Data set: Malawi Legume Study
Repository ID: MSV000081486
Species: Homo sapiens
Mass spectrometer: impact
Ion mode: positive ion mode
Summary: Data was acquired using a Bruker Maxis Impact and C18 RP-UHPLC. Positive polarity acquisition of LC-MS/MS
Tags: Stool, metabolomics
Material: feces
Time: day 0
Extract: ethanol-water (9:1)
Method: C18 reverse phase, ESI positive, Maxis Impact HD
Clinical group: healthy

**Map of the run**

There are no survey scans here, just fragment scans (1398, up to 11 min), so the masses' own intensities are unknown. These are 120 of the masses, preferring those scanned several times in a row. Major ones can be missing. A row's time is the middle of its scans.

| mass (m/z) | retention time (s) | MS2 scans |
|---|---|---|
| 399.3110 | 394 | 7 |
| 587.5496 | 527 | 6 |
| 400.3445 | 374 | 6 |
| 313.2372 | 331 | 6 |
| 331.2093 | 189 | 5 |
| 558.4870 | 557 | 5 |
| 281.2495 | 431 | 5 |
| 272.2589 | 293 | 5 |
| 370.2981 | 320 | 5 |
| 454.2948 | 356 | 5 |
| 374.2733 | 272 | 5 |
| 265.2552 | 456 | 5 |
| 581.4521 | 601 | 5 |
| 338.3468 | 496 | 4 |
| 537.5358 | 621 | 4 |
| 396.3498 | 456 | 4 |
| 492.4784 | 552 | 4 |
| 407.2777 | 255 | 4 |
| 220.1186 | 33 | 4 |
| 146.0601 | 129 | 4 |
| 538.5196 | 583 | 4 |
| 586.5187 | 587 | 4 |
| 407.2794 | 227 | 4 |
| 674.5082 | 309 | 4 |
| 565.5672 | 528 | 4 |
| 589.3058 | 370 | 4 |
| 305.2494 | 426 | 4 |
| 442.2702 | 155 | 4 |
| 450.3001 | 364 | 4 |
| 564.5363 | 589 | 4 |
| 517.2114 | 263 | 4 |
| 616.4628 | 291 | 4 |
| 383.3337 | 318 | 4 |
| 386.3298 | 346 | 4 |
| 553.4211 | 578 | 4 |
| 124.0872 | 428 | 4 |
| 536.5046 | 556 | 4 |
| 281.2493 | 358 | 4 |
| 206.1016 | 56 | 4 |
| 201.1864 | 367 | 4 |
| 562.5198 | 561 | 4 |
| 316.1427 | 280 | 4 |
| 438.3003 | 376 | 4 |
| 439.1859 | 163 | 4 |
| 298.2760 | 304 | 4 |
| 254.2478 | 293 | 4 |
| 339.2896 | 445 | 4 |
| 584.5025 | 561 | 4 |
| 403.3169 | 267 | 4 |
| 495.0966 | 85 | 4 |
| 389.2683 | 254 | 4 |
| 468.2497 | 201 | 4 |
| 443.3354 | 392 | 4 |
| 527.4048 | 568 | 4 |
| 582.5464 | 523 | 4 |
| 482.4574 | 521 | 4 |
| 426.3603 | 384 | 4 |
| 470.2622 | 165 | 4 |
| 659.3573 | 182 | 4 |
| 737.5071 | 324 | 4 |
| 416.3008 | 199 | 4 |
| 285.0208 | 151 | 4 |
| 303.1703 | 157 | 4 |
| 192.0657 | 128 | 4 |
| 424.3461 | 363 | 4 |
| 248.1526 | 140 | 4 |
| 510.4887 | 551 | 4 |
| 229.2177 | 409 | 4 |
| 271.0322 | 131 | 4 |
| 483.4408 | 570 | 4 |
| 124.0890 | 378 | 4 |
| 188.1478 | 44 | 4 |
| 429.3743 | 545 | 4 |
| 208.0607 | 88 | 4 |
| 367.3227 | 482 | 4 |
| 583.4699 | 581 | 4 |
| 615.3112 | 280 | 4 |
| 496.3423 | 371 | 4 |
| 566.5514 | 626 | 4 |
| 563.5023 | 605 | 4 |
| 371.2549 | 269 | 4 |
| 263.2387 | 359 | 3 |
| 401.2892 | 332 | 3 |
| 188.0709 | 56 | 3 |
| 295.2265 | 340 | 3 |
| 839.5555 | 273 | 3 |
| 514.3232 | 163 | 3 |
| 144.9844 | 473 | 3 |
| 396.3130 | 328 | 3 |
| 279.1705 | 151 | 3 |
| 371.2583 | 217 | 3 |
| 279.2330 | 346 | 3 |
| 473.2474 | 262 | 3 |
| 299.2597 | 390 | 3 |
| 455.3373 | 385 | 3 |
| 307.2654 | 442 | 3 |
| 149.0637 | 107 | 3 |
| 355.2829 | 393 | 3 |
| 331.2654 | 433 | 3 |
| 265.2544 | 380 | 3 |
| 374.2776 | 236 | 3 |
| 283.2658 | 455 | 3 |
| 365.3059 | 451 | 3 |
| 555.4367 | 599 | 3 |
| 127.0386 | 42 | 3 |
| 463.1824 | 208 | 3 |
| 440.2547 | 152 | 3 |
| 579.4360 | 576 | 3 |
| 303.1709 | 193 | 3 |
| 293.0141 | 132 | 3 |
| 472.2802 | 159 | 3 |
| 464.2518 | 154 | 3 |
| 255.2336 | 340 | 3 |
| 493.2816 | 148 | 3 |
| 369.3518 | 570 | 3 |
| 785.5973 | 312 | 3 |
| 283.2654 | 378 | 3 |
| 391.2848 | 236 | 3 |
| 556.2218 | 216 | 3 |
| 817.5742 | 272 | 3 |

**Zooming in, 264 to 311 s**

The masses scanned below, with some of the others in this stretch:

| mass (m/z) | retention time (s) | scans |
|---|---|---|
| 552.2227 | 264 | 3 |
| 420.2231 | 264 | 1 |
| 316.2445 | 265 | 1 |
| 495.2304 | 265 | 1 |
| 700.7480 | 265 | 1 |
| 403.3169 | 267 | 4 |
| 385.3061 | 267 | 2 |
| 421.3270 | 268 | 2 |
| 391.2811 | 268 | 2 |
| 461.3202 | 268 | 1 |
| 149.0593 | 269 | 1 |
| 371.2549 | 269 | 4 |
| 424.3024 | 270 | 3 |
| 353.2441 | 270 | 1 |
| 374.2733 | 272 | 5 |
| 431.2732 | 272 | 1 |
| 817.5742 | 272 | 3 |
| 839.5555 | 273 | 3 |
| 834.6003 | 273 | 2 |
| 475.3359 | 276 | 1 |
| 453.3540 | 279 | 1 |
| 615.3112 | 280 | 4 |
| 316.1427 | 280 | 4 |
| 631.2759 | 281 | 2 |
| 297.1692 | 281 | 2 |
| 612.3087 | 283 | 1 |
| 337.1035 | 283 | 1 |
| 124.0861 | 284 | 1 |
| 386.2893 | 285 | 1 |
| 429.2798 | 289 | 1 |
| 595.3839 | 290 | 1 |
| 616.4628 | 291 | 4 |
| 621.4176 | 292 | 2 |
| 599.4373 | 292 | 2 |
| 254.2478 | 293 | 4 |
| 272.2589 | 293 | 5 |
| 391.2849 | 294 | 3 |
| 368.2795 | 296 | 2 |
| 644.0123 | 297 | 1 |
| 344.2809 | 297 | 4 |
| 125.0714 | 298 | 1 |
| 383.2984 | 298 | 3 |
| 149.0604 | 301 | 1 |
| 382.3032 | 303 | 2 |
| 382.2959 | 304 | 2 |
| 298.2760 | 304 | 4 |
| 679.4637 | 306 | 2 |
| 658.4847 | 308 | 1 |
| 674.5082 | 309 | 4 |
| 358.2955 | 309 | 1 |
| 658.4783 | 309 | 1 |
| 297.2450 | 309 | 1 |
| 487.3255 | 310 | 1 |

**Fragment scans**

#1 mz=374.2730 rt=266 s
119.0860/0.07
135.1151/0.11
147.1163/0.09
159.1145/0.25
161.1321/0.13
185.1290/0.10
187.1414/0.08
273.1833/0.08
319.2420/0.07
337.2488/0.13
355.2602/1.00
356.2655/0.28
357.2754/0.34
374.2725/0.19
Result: The ion is C23H36NO3+. This scan alone may not settle the call. Much of the strong signal is not assigned to this ion.

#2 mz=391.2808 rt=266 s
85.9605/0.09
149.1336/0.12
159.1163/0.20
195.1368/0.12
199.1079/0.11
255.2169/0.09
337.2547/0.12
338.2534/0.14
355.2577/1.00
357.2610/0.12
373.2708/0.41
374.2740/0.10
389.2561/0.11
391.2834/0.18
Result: Mass differences fit H2O to 373.2708, 2 H2O to 355.2577. Low-mass fragments fit 149.1336 C11H17+.

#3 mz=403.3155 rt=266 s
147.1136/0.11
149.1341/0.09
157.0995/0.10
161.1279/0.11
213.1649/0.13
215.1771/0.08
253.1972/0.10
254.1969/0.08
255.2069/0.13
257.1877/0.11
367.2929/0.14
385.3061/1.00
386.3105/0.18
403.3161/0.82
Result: Best ion formula, uncertain: C21H43N2O5+. This scan alone may not settle the call. Estimated probability 0.71.
Peaks: 403.3161 = C21H43N2O5+ precursor; 385.3061 = C21H41N2O4+; 367.2929 = C21H39N2O3+; 257.1877 = C13H25N2O3+; 255.2069 = C14H27N2O2+; 215.1771 = C11H23N2O2+; 213.1649 = C16H21+; 161.1279 = C7H17N2O2+; 157.0995 = C7H13N2O2+; 149.1341 = C11H17+; 147.1136 = C6H15N2O2+

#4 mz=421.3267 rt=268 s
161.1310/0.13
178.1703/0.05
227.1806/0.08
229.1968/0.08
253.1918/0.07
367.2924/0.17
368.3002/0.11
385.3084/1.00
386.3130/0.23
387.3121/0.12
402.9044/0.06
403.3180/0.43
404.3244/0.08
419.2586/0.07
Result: Mass differences fit H2O to 403.3180, 2 H2O to 385.3084, 3 H2O to 367.2924. Candidate ion formulas, none certain: C21H45N2O6+ 0.17.

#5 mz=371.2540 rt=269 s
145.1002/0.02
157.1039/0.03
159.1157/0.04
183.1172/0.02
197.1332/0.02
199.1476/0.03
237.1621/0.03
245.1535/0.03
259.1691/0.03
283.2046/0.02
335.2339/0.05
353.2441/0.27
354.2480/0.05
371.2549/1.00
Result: Best ion formula, uncertain: C22H36NaO3+. This scan alone may not settle the call. Estimated probability 0.77.
Peaks: 371.2549 = C22H36NaO3+ precursor; 353.2441 = C22H34NaO2+

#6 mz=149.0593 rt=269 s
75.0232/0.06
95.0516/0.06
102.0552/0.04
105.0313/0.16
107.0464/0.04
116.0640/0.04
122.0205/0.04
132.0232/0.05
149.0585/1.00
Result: The ion is C9H9O2+. This scan alone may not settle the call.

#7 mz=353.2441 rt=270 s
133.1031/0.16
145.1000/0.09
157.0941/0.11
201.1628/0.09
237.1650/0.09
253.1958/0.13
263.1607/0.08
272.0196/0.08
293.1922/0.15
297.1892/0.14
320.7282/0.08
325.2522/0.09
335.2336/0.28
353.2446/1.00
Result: Best ion formula, uncertain: C19H33N2O4+. This scan alone may not settle the call. Estimated probability 0.76.
Peaks: 353.2446 = C19H33N2O4+ precursor; 335.2336 = C19H31N2O3+; 325.2522 = C18H33N2O3+; 237.1650 = C18H21+; 145.1000 = C11H13+; 133.1031 = C10H13+

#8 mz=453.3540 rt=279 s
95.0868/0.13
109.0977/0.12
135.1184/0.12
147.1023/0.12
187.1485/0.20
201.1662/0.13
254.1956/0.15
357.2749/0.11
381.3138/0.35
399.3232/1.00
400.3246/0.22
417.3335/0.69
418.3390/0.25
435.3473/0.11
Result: The ion is C27H49O5+. Estimated probability 0.96. Likely class: Steroids and steroid derivatives. This scan alone may not settle the call.
Peaks: 435.3473 = C27H47O4+; 417.3335 = C27H45O3+; 399.3232 = C27H43O2+; 381.3138 = C27H41O+; 201.1662 = C15H21+; 187.1485 = C14H19+; 147.1023 = C7H15O3+; 135.1184 = C10H15+; 95.0868 = C7H11+
Possible structures for C27H48O5 [M+H]+ (probability): 5b-Cholestane-3a,7a,12a,23R,25-pentol, CC(CC(O)CC(C)(C)O)C1CCC2C3C(O)CC4CC(O)CCC4(C)C3CC(O)C12C, p=0.09; CC(CCCC(CO)CO)C1CCC2C3C(O)CC4CC(O)CCC4(C)C3C(O)CC12C, p=0.03; 5beta-Bufol, CC(CCCC(C)(O)CO)C1CCC2C3C(O)CC4CC(O)CCC4(C)C3CC(O)C12C, p=0.03; none of these, p=0.85

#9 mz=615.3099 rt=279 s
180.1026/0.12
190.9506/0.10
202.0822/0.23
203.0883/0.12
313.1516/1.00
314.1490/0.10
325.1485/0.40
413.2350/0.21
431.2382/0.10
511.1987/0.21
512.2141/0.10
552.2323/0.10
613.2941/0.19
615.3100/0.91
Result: Best ion formula, uncertain: C33H44N4NaO6+. This scan alone may not settle the call. Estimated probability 0.71.
Peaks: 512.2141 = C28H31N3NaO5+; 180.1026 = C10H14NO2+
Possible structures for C33H44N4O6 [M+Na]+ (probability): Urobilinogen, CCC1=C(C)C(Cc2[nH]c(Cc3[nH]c(CC4NC(=O)C(C)=C4CC)c(C)c3CCC(=O)O)c(CCC(=O)O)c2C)NC1=O, p=0.29; none of these, p=0.71

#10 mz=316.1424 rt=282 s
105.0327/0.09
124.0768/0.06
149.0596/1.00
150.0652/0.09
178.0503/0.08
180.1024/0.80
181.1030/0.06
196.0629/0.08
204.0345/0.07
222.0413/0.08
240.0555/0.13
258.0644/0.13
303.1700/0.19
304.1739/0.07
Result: Not annotated.

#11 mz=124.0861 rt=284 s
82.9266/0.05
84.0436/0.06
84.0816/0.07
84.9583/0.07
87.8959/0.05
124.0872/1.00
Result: The ion is C6H10N3+. This scan alone may not settle the call.

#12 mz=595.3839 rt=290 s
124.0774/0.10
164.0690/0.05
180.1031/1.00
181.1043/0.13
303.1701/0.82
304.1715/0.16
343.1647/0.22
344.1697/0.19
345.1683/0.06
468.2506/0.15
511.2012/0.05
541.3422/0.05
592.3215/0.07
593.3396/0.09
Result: Best ion formula, uncertain: C33H55O9+. This scan alone may not settle the call. Much of the strong signal is not assigned to this ion.

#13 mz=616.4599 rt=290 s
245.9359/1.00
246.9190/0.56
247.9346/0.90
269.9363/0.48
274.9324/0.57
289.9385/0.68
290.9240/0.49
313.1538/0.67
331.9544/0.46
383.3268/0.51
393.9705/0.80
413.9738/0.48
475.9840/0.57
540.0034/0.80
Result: Best ion formula, uncertain: C30H66NO11+. This scan alone may not settle the call. Much of the strong signal is not assigned to this ion.

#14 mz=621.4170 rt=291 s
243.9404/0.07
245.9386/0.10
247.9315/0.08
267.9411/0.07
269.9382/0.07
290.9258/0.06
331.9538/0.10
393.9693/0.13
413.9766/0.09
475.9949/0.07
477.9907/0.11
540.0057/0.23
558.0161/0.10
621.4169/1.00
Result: Best ion formula, uncertain: C30H62NaO11+. Another ion of the same compound would help confirm this.

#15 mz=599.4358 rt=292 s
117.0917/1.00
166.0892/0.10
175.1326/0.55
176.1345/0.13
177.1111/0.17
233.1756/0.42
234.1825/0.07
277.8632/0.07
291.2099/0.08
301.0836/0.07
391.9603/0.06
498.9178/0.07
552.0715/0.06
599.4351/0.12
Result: Likely PPG (10), CC(O)COC(C)COC(C)COC(C)COC(C)COC(C)COC(C)COC(C)COC(C)COC(C)CO (C30H62O11, [M+H]+). Estimated probability 0.74.
Peaks: 599.4351 = C30H63O11+ precursor; 291.2099 = C22H27+; 233.1756 = C12H25O4+; 177.1111 = C8H17O4+; 175.1326 = C9H19O3+; 117.0917 = C6H13O2+
Possible structures for C30H62O11 [M+H]+ (probability): PPG (10), CC(O)COC(C)COC(C)COC(C)COC(C)COC(C)COC(C)COC(C)COC(C)COC(C)CO, p=0.74; none of these, p=0.26

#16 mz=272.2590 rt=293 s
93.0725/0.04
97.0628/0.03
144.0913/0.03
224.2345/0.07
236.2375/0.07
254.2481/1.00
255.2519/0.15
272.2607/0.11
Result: Likely formula C16H33NO2 ([M+H]+, ion C16H34NO2+). This scan alone may not settle the call. Estimated probability 0.85.
Peaks: 272.2607 = C16H34NO2+ precursor; 254.2481 = C16H32NO+; 236.2375 = C16H30N+

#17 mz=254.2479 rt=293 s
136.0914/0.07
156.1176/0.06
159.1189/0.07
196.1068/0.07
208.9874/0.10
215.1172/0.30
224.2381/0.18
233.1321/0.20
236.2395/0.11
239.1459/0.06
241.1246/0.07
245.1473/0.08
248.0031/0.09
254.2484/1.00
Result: Best ion formula, uncertain: C16H32NO+. This scan alone may not settle the call.

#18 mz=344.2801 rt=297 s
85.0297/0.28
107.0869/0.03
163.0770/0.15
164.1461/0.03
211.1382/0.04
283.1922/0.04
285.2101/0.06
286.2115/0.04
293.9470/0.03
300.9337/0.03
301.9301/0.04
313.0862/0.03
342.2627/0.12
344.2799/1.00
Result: Best ion formula, uncertain: C19H38NO4+. Estimated probability 0.84. Likely class: Fatty Acyls.
Peaks: 344.2799 = C19H38NO4+ precursor; 285.2101 = C16H29O4+; 163.0770 = C10H11O2+; 107.0869 = C8H11+; 85.0297 = C4H5O2+

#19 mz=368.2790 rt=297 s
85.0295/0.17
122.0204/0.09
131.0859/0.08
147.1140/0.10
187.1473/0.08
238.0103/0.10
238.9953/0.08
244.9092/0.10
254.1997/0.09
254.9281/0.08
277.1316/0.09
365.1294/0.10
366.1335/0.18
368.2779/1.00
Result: The ion is C21H38NO4+. This scan alone may not settle the call.

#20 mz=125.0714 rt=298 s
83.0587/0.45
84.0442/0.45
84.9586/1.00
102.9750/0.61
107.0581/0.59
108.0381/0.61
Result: Best ion formula, uncertain: C6H9N2O+. This scan alone may not settle the call.

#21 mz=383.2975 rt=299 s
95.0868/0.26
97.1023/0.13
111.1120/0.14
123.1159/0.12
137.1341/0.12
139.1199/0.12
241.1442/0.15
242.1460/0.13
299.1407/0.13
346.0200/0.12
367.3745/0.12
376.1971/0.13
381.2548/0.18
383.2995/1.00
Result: Best ion formula, uncertain: C26H39O2+.

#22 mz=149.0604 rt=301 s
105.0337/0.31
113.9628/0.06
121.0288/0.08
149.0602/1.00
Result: Likely formula C9H8O2 ([M+H]+, ion C9H9O2+). Estimated probability 0.89.
Peaks: 149.0602 = C9H9O2+ precursor; 121.0288 = C7H5O2+; 105.0337 = C7H5O+

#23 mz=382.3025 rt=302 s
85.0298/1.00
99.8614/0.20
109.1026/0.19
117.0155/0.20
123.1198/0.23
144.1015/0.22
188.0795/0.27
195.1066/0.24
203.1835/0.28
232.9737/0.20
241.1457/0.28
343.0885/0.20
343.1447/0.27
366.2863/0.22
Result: Low-mass fragments fit 109.1026 C8H13+, 85.0298 C4H5O2+.

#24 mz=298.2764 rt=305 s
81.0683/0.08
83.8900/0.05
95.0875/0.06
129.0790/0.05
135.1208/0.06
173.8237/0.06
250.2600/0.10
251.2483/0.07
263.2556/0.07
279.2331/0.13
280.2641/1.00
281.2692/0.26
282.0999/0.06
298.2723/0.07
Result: Likely formula C18H35NO2 ([M+H]+, ion C18H36NO2+). Estimated probability 0.76.
Peaks: 298.2723 = C18H36NO2+ precursor; 280.2641 = C18H34NO+; 95.0875 = C7H11+; 81.0683 = C6H9+

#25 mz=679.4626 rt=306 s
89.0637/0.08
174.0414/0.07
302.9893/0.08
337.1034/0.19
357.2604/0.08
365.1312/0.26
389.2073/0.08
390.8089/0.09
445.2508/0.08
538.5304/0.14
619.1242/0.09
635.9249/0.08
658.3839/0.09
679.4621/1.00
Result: Best ion formula, uncertain: C33H68NaO12+. Another ion of the same compound would help confirm this.

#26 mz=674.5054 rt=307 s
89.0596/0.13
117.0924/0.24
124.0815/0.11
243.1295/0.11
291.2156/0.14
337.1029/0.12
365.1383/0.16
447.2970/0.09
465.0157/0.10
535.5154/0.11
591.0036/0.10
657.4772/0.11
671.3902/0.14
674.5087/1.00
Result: Best ion formula, uncertain: C33H72NO12+. This scan alone may not settle the call.

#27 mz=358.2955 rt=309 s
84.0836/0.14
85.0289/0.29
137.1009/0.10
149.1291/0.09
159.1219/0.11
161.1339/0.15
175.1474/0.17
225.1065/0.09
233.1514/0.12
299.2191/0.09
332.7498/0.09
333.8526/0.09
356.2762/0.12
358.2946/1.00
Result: Best ion formula, uncertain: C20H40NO4+. This scan alone may not settle the call.

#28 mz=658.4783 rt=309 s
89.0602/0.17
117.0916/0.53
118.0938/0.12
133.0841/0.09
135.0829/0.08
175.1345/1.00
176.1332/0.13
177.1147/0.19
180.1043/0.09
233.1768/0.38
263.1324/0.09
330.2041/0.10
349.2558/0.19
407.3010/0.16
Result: Low-mass fragments fit 89.0602 C4H9O2+. Possible markers: 89.0602 (polyethylene glycol unit).

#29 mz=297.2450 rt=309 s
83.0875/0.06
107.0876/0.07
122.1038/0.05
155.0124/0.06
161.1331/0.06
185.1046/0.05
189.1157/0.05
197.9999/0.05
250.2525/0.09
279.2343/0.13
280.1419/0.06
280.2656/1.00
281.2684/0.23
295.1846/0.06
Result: The ion is C18H33O3+. This scan alone may not settle the call. Much of the strong signal is not assigned to this ion.

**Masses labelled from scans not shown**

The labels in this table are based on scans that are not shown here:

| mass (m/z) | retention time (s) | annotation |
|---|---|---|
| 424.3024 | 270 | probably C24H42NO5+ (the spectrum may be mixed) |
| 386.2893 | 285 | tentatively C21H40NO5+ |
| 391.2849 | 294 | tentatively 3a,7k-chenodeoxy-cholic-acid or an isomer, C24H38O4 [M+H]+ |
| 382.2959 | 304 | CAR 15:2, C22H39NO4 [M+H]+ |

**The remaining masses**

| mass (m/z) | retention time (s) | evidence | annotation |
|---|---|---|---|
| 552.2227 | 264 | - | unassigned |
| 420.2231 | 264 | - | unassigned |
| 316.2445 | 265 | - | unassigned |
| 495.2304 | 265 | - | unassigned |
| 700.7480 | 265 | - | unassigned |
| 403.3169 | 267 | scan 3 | tentatively C21H43N2O5+ |
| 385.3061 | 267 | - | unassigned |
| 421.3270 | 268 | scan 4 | unassigned |
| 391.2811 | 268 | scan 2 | unassigned |
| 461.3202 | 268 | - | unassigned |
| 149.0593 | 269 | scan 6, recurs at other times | probably C9H9O2+ (perhaps background, or a peak's tail) |
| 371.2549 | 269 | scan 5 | tentatively C22H36NaO3+ |
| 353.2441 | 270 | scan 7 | tentatively C19H33N2O4+ |
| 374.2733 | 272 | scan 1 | probably C23H36NO3+ (the spectrum may be mixed) |
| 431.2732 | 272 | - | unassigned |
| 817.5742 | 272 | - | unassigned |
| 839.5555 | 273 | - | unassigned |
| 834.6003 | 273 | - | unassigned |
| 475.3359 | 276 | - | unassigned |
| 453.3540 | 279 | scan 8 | probably C27H49O5+ |
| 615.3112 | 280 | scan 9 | tentatively C33H44N4NaO6+ |
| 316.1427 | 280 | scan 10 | unassigned |
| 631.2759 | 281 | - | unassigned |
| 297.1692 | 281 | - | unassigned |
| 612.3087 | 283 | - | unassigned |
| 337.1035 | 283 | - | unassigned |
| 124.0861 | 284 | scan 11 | probably C6H10N3+ |
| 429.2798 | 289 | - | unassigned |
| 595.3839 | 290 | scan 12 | tentatively C33H55O9+ (the spectrum may be mixed) |
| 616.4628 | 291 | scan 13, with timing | probably [M+NH4]+ of the molecule that gives 599.4373 (likely PPG (10)), usually a lab contaminant |
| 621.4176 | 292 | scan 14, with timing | probably [M+Na]+ of the molecule that gives 599.4373 (likely PPG (10)), usually a lab contaminant |
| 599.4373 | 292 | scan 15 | likely PPG (10), C30H62O11 [M+H]+, usually a lab contaminant |
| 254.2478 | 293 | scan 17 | tentatively C16H32NO+ |
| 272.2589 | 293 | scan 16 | probably C16H33NO2 [M+H]+ |
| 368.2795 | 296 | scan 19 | probably C21H38NO4+ |
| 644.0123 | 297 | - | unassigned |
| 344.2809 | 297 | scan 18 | tentatively C19H38NO4+ |
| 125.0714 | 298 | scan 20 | tentatively C6H9N2O+ |
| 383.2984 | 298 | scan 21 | tentatively C26H39O2+ |
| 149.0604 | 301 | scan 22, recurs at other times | probably C9H8O2 [M+H]+ (perhaps background, or a peak's tail) |
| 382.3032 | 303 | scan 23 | unassigned |
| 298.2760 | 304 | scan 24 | probably C18H35NO2 [M+H]+ |
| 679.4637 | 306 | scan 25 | tentatively C33H68NaO12+ |
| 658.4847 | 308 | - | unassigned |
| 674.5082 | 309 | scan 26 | tentatively C33H72NO12+ |
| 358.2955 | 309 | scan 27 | tentatively C20H40NO4+ |
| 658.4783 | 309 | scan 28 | unassigned |
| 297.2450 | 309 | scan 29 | probably C18H33O3+ (the spectrum may be mixed) |
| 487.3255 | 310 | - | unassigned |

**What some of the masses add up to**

- At 292 s, 3 masses probably come from one molecule, likely PPG (10) (C30H62O11), usually a lab contaminant: 599.4373 [M+H]+, 621.4176 [M+Na]+ and 616.4628 [M+NH4]+.